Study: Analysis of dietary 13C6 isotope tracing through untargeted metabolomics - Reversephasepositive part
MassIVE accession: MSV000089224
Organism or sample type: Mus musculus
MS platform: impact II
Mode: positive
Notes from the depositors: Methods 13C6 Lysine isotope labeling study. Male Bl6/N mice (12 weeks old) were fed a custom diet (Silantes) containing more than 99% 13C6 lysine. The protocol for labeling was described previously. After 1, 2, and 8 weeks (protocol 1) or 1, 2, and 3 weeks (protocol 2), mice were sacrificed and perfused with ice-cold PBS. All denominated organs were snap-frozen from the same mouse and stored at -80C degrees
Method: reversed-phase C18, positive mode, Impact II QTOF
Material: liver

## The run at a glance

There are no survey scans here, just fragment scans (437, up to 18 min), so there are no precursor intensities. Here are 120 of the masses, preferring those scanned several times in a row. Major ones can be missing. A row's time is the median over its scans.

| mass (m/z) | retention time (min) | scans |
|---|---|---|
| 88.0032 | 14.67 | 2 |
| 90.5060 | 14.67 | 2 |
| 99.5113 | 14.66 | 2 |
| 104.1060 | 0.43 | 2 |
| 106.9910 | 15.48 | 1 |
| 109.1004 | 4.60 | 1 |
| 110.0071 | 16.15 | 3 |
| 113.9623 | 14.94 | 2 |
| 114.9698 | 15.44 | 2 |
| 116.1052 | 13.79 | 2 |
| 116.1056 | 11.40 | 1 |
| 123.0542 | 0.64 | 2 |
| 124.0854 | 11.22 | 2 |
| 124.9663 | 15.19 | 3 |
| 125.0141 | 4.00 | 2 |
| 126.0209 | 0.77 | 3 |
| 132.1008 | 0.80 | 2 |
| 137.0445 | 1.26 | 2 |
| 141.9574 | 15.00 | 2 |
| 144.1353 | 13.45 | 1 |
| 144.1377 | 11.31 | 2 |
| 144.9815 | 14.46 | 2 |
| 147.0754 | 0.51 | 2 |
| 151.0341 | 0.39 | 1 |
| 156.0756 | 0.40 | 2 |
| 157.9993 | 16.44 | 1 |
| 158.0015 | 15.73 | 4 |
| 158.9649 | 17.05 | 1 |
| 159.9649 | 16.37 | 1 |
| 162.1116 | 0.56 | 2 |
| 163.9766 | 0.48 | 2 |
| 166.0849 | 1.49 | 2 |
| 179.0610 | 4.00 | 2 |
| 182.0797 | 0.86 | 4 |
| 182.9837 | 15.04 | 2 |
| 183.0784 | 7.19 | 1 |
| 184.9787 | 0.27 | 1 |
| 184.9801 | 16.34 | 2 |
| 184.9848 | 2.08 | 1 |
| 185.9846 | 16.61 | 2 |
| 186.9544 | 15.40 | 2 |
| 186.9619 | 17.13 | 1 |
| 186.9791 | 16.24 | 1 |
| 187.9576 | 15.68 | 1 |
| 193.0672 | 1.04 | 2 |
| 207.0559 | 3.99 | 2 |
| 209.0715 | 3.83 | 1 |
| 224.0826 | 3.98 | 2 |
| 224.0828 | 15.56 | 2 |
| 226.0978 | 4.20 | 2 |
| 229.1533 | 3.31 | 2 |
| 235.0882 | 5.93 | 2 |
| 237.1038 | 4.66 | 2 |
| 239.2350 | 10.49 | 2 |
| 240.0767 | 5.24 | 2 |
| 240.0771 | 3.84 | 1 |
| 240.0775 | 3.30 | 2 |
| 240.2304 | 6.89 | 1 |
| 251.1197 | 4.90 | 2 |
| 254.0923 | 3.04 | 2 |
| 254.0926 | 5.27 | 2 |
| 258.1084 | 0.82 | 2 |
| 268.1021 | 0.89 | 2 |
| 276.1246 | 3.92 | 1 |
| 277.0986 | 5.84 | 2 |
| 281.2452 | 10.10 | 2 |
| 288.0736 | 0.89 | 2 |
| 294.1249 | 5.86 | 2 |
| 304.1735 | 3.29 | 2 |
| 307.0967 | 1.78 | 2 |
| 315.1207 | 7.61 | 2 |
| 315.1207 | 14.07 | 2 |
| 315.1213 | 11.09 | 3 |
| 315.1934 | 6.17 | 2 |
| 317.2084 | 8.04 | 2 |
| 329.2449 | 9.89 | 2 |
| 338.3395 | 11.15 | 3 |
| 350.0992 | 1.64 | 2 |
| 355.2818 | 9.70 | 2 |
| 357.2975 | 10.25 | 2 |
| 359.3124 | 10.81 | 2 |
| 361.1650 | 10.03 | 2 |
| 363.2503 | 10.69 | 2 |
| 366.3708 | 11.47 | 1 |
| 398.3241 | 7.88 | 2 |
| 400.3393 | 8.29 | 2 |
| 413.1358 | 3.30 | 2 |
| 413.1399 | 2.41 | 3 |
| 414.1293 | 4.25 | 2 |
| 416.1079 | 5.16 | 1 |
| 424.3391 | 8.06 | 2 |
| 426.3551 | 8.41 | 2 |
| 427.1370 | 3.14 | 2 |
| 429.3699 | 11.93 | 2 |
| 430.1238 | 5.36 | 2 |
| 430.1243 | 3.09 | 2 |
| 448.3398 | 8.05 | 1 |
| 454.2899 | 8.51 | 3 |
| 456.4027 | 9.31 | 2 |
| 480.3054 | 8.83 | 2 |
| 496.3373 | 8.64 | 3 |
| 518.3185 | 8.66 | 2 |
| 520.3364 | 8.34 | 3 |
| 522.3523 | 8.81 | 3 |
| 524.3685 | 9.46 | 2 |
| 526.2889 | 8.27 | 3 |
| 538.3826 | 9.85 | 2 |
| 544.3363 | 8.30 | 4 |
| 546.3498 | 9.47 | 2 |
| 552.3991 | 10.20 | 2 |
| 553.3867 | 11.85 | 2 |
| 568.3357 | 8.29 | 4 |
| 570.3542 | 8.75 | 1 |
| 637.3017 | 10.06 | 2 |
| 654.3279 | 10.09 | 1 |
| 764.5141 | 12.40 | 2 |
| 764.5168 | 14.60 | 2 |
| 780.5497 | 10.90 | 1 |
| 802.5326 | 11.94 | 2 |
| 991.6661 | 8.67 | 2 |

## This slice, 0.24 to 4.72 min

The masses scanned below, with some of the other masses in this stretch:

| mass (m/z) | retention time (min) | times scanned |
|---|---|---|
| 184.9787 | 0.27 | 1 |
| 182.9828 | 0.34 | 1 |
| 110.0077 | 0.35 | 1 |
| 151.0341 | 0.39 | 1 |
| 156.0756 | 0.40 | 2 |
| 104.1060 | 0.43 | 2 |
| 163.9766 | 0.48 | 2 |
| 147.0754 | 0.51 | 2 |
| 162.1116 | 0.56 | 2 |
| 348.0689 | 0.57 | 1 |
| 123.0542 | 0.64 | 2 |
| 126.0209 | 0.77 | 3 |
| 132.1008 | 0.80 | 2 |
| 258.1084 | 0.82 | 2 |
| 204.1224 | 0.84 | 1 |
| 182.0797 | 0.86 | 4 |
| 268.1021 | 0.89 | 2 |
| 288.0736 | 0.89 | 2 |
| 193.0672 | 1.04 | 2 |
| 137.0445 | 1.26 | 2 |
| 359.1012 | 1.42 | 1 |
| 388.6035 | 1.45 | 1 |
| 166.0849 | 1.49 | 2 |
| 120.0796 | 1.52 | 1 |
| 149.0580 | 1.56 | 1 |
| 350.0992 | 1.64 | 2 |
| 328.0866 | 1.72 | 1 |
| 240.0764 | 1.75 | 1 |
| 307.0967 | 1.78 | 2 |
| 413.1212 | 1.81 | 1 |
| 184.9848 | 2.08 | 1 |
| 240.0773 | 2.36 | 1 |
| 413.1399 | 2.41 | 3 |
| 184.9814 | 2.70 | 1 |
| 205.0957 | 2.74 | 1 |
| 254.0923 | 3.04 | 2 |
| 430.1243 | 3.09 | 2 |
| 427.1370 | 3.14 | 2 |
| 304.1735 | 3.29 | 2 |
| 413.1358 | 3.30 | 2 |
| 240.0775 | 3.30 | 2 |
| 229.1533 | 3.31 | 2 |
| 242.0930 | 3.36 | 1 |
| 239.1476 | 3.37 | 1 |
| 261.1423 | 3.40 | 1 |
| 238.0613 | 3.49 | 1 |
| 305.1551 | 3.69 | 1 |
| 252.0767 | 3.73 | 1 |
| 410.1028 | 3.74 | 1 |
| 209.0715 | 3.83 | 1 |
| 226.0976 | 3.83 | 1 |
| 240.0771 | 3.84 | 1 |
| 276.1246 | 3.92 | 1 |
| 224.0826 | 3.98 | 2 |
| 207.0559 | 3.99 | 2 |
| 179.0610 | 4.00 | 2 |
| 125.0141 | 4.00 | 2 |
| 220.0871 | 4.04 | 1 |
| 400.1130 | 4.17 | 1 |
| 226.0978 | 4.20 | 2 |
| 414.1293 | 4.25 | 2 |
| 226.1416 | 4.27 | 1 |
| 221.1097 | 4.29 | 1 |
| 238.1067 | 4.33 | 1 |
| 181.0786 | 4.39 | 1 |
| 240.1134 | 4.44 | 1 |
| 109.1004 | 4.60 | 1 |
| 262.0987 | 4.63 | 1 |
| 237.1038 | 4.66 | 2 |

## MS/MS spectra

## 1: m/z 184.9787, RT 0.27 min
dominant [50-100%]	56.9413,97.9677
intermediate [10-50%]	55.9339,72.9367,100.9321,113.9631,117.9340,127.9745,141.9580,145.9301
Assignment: Reads as inorganic or metal-containing ion.

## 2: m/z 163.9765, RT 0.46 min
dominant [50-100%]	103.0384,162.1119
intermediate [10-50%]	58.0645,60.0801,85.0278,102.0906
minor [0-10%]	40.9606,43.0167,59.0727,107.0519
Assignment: No annotation.

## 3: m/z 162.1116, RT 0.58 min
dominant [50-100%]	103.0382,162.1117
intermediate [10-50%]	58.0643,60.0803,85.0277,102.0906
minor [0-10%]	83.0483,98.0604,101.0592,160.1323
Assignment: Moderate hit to Carnitine, C[N+](C)(C)CC(O)CC(=O)[O-]; C7H15NO3 as [M+H]+. The formula is firmer than the structure.
Annotated peaks:
58.0643 C3H8N+
60.0803 C3H10N+
85.0277 C4H5O2+
102.0906 C5H12NO+
103.0382 C4H7O3+
162.1117 C7H16NO3+ (precursor)

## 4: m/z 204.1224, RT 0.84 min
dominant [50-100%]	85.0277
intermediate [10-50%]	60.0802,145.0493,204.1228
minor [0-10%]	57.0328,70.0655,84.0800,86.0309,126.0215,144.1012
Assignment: Level 2: Acetylcarnitine | C9H17NO4 | [M+H]+ | CC(=O)OC(CC(=O)[O-])C[N+](C)(C)C In shorthand, CAR 2:0. Class: Lipids and lipid-like molecules > Fatty Acyls.
Annotated peaks:
57.0328 C3H5O+
60.0802 C3H10N+ protonated trimethylamine
84.0800 C5H10N+
85.0277 C4H5O2+ acylcarnitine marker
144.1012 C7H14NO2+
145.0493 C6H9O4+
204.1228 C9H18NO4+ (precursor)

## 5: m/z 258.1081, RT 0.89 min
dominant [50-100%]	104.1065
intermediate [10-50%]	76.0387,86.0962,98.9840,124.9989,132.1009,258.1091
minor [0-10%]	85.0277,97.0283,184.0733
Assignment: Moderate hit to Glycero-3-phosphocholine, C[N+](C)(C)CCOP(=O)(O)OCC(O)CO; C8H21NO6P as [M]+. The formula is firmer than the structure.
Annotated peaks:
86.0962 C5H12N+
98.9840 H4O4P+
104.1065 C5H14NO+
124.9989 C2H6O4P+
184.0733 C5H15NO4P+
258.1091 C8H21NO6P+ (precursor)

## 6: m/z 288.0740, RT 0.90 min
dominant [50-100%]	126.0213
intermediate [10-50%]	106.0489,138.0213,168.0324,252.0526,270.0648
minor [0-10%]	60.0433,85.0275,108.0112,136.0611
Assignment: Likely formula C8H17NO8S ([M+H]+, ion C8H18NO8S+).
Ranked candidates for C8H17NO8S [M+H]+:
O=C(CNCCS(=O)(=O)O)C(O)C(O)C(O)CO (0.24)
O=CC(NCCS(=O)(=O)O)C(O)C(O)C(O)CO (in silico) (0.12)
not listed (0.64)
Annotated peaks:
60.0433 C2H6NO+
85.0275 C4H5O2+
106.0489 C3H8NO3+
108.0112 C2H6NO2S+
126.0213 C2H8NO3S+
138.0213 C3H8NO3S+
168.0324 C4H10NO4S+
252.0526 C8H14NO6S+

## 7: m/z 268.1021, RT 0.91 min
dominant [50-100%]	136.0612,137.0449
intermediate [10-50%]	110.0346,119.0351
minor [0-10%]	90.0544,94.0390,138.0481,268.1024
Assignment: Formula C10H13N5O4, ion [M+H]+. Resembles Adenosine (Nc1ncnc2c1ncn2C1OC(CO)C(O)C1O) but not peak for peak; possibly an isomer.
Annotated peaks:
94.0390 C4H4N3+
119.0351 C5H3N4+
136.0612 C5H6N5+
137.0449 C5H5N4O+
268.1024 C10H14N5O4+ (precursor)

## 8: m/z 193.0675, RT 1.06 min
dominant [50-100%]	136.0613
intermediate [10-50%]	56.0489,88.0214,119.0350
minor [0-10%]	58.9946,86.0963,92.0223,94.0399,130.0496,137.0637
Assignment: Small ions: 56.0489 C3H6N+.

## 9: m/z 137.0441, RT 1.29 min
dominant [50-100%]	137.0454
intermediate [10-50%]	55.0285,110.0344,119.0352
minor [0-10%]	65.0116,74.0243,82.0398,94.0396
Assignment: [M+H]+ of Hypoxanthine (C5H4N4O); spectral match. Oc1ncnc2[nH]cnc12. Belongs to Organoheterocyclic compounds / Imidazopyrimidines.
Annotated peaks:
55.0285 C2H3N2+
82.0398 C3H4N3+
94.0396 C4H4N3+
110.0344 C4H4N3O+
119.0352 C5H3N4+
137.0454 C5H5N4O+ (precursor)

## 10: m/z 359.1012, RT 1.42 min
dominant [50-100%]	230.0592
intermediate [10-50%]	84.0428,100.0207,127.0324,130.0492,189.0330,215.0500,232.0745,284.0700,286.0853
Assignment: Precursor loses C2H5NO2 to 284.0700, C5H7NO3 to 230.0592. Small ions: 130.0492 C5H8NO3+. Candidate ion formulas, none certain: C11H24N2O7PS+, score 0.14.

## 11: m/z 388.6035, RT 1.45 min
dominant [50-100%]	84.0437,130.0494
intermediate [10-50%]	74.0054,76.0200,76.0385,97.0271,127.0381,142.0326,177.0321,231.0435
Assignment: Small ions: 130.0494 C5H8NO3+, 84.0437 C4H6NO+, 76.0385 C2H6NO2+.

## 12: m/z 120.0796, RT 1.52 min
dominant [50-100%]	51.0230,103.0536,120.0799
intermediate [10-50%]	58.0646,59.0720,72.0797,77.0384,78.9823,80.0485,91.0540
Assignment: Composition C8H10N+; not identified further. May be an in-source fragment.
Annotated peaks:
51.0230 C4H3+
77.0384 C6H5+
80.0485 C5H6N+
91.0540 C7H7+
103.0536 C8H7+
120.0799 C8H10N+ (precursor)

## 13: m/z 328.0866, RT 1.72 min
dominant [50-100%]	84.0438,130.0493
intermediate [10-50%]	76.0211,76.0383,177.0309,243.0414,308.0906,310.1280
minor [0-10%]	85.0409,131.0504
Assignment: Small ions: 130.0493 C5H8NO3+, 84.0438 C4H6NO+, 76.0383 C2H6NO2+.

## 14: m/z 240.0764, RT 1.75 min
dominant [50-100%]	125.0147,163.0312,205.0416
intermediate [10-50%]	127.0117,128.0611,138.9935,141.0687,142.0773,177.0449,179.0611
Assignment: Tentatively Hydroxynorketamine, NC1(c2ccccc2Cl)CCCC(O)C1=O (C12H14ClNO2, [M+H]+). Class: Benzene and substituted derivatives.
Ranked candidates for C12H14ClNO2 [M+H]+:
Hydroxynorketamine, NC1(c2ccccc2Cl)CCCC(O)C1=O (0.51)
not listed (0.49)
Annotated peaks:
125.0147 C7H6Cl+
128.0611 C10H8+•
138.9935 C7H4ClO+
141.0687 C11H9+
142.0773 C11H10+•
177.0449 C11H10Cl+
179.0611 C11H12Cl+
205.0416 C12H10ClO+

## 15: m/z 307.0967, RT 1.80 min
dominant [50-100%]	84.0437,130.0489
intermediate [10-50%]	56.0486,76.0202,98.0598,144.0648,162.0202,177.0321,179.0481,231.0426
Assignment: Small ions: 144.0648 C6H10NO3+, 130.0489 C5H8NO3+, 98.0598 C5H8NO+, 84.0437 C4H6NO+, 56.0486 C3H6N+.

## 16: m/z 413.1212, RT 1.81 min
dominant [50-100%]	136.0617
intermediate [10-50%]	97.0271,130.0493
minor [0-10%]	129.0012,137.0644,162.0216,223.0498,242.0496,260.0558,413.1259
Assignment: Likely formula C15H20N6O6S ([M+H]+, ion C15H21N6O6S+). Class: 5'-deoxyribonucleosides.
Ranked candidates for C15H20N6O6S [M+H]+:
CC(=O)NC(CSCC1OC(n2cnc3c(N)ncnc32)C(O)C1O)C(=O)O (in silico) (0.22)
not listed (0.78)
Annotated peaks:
97.0271 C5H5O2+
130.0493 C5H8NO3+
136.0617 C5H6N5+
162.0216 C5H8NO3S+
223.0498 C13H7N2O2+
413.1259 C15H21N6O6S+ (precursor)

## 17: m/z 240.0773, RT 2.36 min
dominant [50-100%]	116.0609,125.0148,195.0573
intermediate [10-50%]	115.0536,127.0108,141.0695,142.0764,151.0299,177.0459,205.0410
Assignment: Composition C12H15ClNO2+; not identified further. Class: Benzene and substituted derivatives.
Annotated peaks:
115.0536 C9H7+
116.0609 C9H8+•
125.0148 C7H6Cl+
141.0695 C11H9+
142.0764 C11H10+•
151.0299 C9H8Cl+
177.0459 C11H10Cl+
205.0410 C12H10ClO+

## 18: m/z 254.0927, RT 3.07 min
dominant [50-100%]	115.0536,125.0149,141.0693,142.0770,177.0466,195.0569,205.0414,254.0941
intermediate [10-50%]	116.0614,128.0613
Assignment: Likely formula C13H16ClNO2 ([M+H]+, ion C13H17ClNO2+).
Ranked candidates for C13H16ClNO2 [M+H]+:
Cyclohexanone, 2-(2-chlorophenyl)-6-hydroxy-2-(methylamino), CNC1(c2ccccc2Cl)CCCC(O)C1=O (0.27)
4-Hydroxyketamine, CNC1(c2ccccc2Cl)CC(O)CCC1=O (0.08)
CNC1(c2ccccc2Cl)CCC(O)CC1=O (0.08)
not listed (0.57)
Annotated peaks:
115.0536 C9H7+
116.0614 C9H8+•
125.0149 C7H6Cl+
128.0613 C10H8+•
141.0693 C11H9+
142.0770 C11H10+•
177.0466 C11H10Cl+
195.0569 C11H12ClO+
205.0414 C12H10ClO+
254.0941 C13H17ClNO2+ (precursor)

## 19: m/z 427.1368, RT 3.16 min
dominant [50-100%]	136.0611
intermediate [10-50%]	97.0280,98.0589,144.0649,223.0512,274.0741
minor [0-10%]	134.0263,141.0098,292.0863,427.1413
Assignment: Likely formula C16H22N6O6S ([M+H]+, ion C16H23N6O6S+). Class: 5'-deoxyribonucleosides.
Ranked candidates for C16H22N6O6S [M+H]+:
CC(=O)NC(CCSCC1OC(n2cnc3c(N)ncnc32)C(O)C1O)C(=O)O (in silico) (0.21)
not listed (0.79)
Annotated peaks:
97.0280 C5H5O2+
98.0589 C5H8NO+
134.0263 C4H8NO2S+
136.0611 C5H6N5+
144.0649 C6H10NO3+
427.1413 C16H23N6O6S+ (precursor)

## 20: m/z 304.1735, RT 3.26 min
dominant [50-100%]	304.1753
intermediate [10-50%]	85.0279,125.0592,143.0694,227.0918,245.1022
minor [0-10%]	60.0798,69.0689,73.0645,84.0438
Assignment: CAR 7:1;O2, C14H25NO6, [M+H]+; acylcarnitine by its class-specific fragments.
Annotated peaks:
60.0798 C3H10N+
69.0689 C5H9+
73.0645 C4H9O+
84.0438 C4H6NO+
85.0279 C4H5O2+
125.0592 C7H9O2+
143.0694 C7H11O3+
304.1753 C14H26NO6+ (precursor)

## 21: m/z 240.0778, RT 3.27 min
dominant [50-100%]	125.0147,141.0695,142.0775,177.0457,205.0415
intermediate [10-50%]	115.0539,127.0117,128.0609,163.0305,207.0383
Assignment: Composition C12H15ClNO2+; not identified further. Class: Benzene and substituted derivatives.
Annotated peaks:
115.0539 C9H7+
125.0147 C7H6Cl+
128.0609 C10H8+•
141.0695 C11H9+
142.0775 C11H10+•
163.0305 C10H8Cl+
177.0457 C11H10Cl+
205.0415 C12H10ClO+

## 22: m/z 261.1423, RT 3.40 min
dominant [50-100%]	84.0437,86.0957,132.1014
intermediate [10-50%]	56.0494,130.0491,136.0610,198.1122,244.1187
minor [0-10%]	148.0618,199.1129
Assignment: Neutral formula C11H20N2O5 ([M+H]+); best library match gamma-Glutamylleucine, SMILES CC(C)CC(NC(=O)CCC(N)C(=O)O)C(=O)O. No standard was run, so an isomer is possible.
Annotated peaks:
56.0494 C3H6N+
84.0437 C4H6NO+
86.0957 C5H12N+
130.0491 C5H8NO3+
132.1014 C6H14NO2+
198.1122 C10H16NO3+

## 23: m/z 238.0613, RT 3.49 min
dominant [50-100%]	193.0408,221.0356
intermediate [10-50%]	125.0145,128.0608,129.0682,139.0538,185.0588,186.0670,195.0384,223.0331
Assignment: Composition C12H13ClNO2+; not identified further.
Annotated peaks:
125.0145 C7H6Cl+
128.0608 C10H8+•
129.0682 C10H9+
139.0538 C11H7+
185.0588 C9H12ClNO+•
193.0408 C11H10ClO+
221.0356 C12H10ClO2+

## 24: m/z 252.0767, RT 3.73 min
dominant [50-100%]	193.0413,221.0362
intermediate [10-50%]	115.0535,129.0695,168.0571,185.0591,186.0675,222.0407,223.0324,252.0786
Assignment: Likely formula C13H14ClNO2 ([M+H]+, ion C13H15ClNO2+).
Annotated peaks:
115.0535 C9H7+
129.0695 C10H9+
168.0571 C9H11ClN+
185.0591 C9H12ClNO+•
186.0675 C9H13ClNO+
193.0413 C11H10ClO+
221.0362 C12H10ClO2+
252.0786 C13H15ClNO2+ (precursor)

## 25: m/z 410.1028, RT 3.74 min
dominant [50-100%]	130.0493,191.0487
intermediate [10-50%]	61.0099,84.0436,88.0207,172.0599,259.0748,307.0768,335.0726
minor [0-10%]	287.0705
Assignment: Likely formula C14H23N3O7S2 ([M+H]+, ion C14H24N3O7S2+). Class: Carboxylic acids and derivatives.
Ranked candidates for C14H23N3O7S2 [M+H]+:
CSCSCC(NC(=O)CCC(NC(C)=O)C(=O)O)C(=O)NCC(=O)O (in silico) (0.21)
CSCSCC(NC(=O)C(CCC(=O)O)NC(C)=O)C(=O)NCC(=O)O (0.08)
not listed (0.71)
Annotated peaks:
61.0099 C2H5S+
84.0436 C4H6NO+
88.0207 C3H6NS+
130.0493 C5H8NO3+
172.0599 C7H10NO4+
259.0748 C10H15N2O4S+
287.0705 C8H19N2O5S2+
307.0768 C11H19N2O4S2+
335.0726 C12H19N2O5S2+

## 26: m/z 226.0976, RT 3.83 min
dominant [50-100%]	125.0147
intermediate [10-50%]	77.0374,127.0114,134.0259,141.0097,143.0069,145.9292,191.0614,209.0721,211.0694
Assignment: Composition C12H17ClNO+; not identified further.
Annotated peaks:
77.0374 C6H5+
125.0147 C7H6Cl+
141.0097 C7H6ClO+
191.0614 C12H12Cl+
209.0721 C12H14ClO+

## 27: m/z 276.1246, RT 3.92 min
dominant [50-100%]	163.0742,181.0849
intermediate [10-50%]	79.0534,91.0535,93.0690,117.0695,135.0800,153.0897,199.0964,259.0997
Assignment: Composition C12H22NO4S+; not identified further.
Annotated peaks:
79.0534 C6H7+
91.0535 C7H7+
93.0690 C7H9+
117.0695 C9H9+
135.0800 C9H11O+
153.0897 C9H13O2+
163.0742 C10H11O2+
181.0849 C10H13O3+
199.0964 C10H15O4+
259.0997 C12H19O4S+

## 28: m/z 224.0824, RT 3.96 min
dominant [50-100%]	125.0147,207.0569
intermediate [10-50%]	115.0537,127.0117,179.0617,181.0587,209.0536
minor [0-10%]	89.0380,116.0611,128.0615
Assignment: Composition C12H15ClNO+; not identified further.
Annotated peaks:
89.0380 C7H5+
115.0537 C9H7+
125.0147 C7H6Cl+
179.0617 C11H12Cl+
207.0569 C12H12ClO+

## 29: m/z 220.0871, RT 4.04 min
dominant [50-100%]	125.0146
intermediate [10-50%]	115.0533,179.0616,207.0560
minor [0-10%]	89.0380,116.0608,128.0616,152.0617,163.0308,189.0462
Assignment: Tentatively Ketamine, CNC1(c2ccccc2Cl)CCCCC1=O (C13H16ClNO, [M+H-H2O]+). Class: Benzene and substituted derivatives.
Ranked candidates for C13H16ClNO [M+H-H2O]+:
Ketamine, CNC1(c2ccccc2Cl)CCCCC1=O (0.69)
1-(2-chlorophenyl)-2-methyliminocyclohexan-1-ol, CN=C1CCCCC1(O)c1ccccc1Cl (0.04)
not listed (0.27)
Annotated peaks:
89.0380 C7H5+
115.0533 C9H7+
125.0146 C7H6Cl+
163.0308 C10H8Cl+
179.0616 C11H12Cl+
189.0462 C12H10Cl+

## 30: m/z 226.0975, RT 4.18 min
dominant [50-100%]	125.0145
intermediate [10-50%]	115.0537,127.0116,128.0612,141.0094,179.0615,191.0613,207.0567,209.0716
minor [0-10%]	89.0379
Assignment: Best ion formula, uncertain: C12H17ClNO+. This spectrum alone may not be enough to confirm it.
Annotated peaks:
89.0379 C7H5+
115.0537 C9H7+
125.0145 C7H6Cl+
128.0612 C10H8+•
141.0094 C7H6ClO+
179.0615 C11H12Cl+
191.0613 C12H12Cl+
209.0716 C12H14ClO+

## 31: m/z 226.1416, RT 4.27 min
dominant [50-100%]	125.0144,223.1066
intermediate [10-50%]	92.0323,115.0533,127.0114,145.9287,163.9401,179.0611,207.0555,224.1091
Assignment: Best ion formula, uncertain: C12H20NO3+. This scan alone may not settle the call. Much of the strong signal is not assigned to this ion.

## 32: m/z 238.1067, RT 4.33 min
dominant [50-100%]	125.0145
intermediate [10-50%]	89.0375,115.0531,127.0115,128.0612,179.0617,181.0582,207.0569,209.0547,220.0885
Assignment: Small ions: 115.0531 C9H7+, 89.0375 C7H5+.

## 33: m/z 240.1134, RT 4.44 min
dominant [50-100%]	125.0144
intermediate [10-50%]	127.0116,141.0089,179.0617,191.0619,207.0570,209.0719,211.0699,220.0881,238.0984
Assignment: Best ion formula, uncertain: C13H19ClNO+.
Annotated peaks:
125.0144 C7H6Cl+
141.0089 C7H6ClO+
179.0617 C11H12Cl+
191.0619 C12H12Cl+
209.0719 C12H14ClO+

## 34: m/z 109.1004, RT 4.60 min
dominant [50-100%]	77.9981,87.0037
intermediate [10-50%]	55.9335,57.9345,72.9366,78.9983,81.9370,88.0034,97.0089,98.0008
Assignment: Best ion formula, uncertain: C8H13+. This ion alone may not settle the call. Much of the strong signal is not assigned to this ion.

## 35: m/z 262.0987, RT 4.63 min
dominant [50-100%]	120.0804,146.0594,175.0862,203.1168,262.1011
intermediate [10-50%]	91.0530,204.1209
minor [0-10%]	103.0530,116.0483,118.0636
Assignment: Candidate ion formulas, none certain: C13H16N3OS+, score 0.79. The first would be C13H15N3OS as [M+H]+. Assuming C13H16N3OS+: assigned ions: 203.1168 C12H15N2O+, 175.0862 C10H11N2O+, 146.0594 C9H8NO+, 120.0804 C8H10N+, 118.0636 C8H8N+, 116.0483 C8H6N+, 103.0530 C8H7+, 91.0530 C7H7+.

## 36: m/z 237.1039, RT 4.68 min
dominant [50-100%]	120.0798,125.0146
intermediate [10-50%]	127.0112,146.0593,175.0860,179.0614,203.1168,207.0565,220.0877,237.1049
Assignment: Best ion formula, uncertain: C12H17N2OS+. This spectrum alone may not be enough to confirm it.
Annotated peaks:
120.0798 C8H10N+
146.0593 C9H8NO+
175.0860 C10H11N2O+
203.1168 C12H15N2O+
207.0565 C10H11N2OS+
237.1049 C12H17N2OS+ (precursor)

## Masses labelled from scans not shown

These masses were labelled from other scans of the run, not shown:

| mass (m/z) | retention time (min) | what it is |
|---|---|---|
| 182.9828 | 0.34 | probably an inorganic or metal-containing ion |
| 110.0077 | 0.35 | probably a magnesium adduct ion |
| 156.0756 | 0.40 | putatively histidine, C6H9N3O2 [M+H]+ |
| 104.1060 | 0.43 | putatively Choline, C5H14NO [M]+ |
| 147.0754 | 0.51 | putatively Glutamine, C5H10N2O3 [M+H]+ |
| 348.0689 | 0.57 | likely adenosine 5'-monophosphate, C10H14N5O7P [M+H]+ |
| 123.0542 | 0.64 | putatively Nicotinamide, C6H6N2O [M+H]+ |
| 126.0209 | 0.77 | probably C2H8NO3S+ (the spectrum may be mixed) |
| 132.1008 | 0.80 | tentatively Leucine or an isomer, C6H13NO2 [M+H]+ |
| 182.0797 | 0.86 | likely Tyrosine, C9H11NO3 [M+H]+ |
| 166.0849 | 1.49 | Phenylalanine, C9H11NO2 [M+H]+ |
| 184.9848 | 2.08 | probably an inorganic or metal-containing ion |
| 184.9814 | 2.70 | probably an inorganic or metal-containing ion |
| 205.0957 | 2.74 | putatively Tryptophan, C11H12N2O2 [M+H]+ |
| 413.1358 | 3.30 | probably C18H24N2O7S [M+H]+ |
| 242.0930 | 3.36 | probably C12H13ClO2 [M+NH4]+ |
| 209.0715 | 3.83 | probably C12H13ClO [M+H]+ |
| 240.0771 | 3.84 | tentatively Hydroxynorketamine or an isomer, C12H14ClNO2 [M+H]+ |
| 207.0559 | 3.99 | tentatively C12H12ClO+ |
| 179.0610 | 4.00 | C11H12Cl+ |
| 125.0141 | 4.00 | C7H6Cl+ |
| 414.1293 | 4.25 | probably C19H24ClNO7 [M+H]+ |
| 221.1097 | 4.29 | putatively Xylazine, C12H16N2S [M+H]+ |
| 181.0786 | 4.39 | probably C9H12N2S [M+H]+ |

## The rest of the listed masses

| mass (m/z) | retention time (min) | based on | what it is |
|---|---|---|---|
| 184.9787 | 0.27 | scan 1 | probably an inorganic or metal-containing ion |
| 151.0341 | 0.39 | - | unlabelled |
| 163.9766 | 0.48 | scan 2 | unlabelled |
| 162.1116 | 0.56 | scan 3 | tentatively Carnitine or an isomer, C7H15NO3 [M+H]+ |
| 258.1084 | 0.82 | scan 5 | tentatively Glycero-3-phosphocholine or an isomer, C8H21NO6P [M]+ |
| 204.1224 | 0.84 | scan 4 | putatively Acetylcarnitine, C9H17NO4 [M+H]+ |
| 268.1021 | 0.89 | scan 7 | tentatively Adenosine or an isomer, C10H13N5O4 [M+H]+ |
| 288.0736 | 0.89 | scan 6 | probably C8H17NO8S [M+H]+ |
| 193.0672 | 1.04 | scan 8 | unlabelled |
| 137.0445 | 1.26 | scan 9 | putatively Hypoxanthine, C5H4N4O [M+H]+ |
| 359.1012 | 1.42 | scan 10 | unlabelled |
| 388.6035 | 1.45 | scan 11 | unlabelled |
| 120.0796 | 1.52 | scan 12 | C8H10N+ |
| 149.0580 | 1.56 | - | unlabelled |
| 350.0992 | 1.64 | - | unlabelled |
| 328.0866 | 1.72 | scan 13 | unlabelled |
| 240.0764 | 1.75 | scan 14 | tentatively Hydroxynorketamine, C12H14ClNO2 [M+H]+ |
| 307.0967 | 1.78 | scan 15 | unlabelled |
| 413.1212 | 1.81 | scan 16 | probably C15H20N6O6S [M+H]+ |
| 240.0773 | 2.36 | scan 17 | C12H15ClNO2+ |
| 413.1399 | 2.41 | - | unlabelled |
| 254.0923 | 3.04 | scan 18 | probably C13H16ClNO2 [M+H]+ |
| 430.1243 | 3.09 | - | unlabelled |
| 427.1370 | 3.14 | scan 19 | probably C16H22N6O6S [M+H]+ |
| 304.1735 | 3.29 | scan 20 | CAR 7:1;O2, C14H25NO6 [M+H]+ |
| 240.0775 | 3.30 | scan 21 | C12H15ClNO2+ |
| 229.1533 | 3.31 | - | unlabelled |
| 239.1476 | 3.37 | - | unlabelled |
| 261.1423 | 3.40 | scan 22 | putatively gamma-Glutamylleucine or an isomer, C11H20N2O5 [M+H]+ |
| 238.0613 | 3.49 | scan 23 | C12H13ClNO2+ |
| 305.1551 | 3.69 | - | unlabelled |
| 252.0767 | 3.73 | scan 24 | probably C13H14ClNO2 [M+H]+ |
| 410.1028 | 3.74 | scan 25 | probably C14H23N3O7S2 [M+H]+ |
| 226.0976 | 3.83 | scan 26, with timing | probably [M+NH4]+ of the molecule that gives 209.0715 (C12H13ClO) |
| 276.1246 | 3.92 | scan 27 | C12H22NO4S+ |
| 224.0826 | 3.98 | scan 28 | C12H15ClNO+ |
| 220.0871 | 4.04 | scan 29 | tentatively Ketamine, C13H16ClNO [M+H-H2O]+ |
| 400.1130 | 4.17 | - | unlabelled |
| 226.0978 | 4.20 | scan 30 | tentatively C12H17ClNO+ |
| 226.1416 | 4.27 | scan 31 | tentatively C12H20NO3+ (the spectrum may be mixed) |
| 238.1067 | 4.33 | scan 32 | unlabelled |
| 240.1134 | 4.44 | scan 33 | tentatively C13H19ClNO+ |
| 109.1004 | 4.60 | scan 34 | tentatively C8H13+ (the spectrum may be mixed) |
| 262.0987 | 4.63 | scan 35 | unlabelled |
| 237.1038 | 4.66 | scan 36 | tentatively C12H17N2OS+ |

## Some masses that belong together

- At 3.83 min, 2 masses probably come from one molecule, C12H13ClO: 209.0715 [M+H]+ and 226.0976 [M+NH4]+.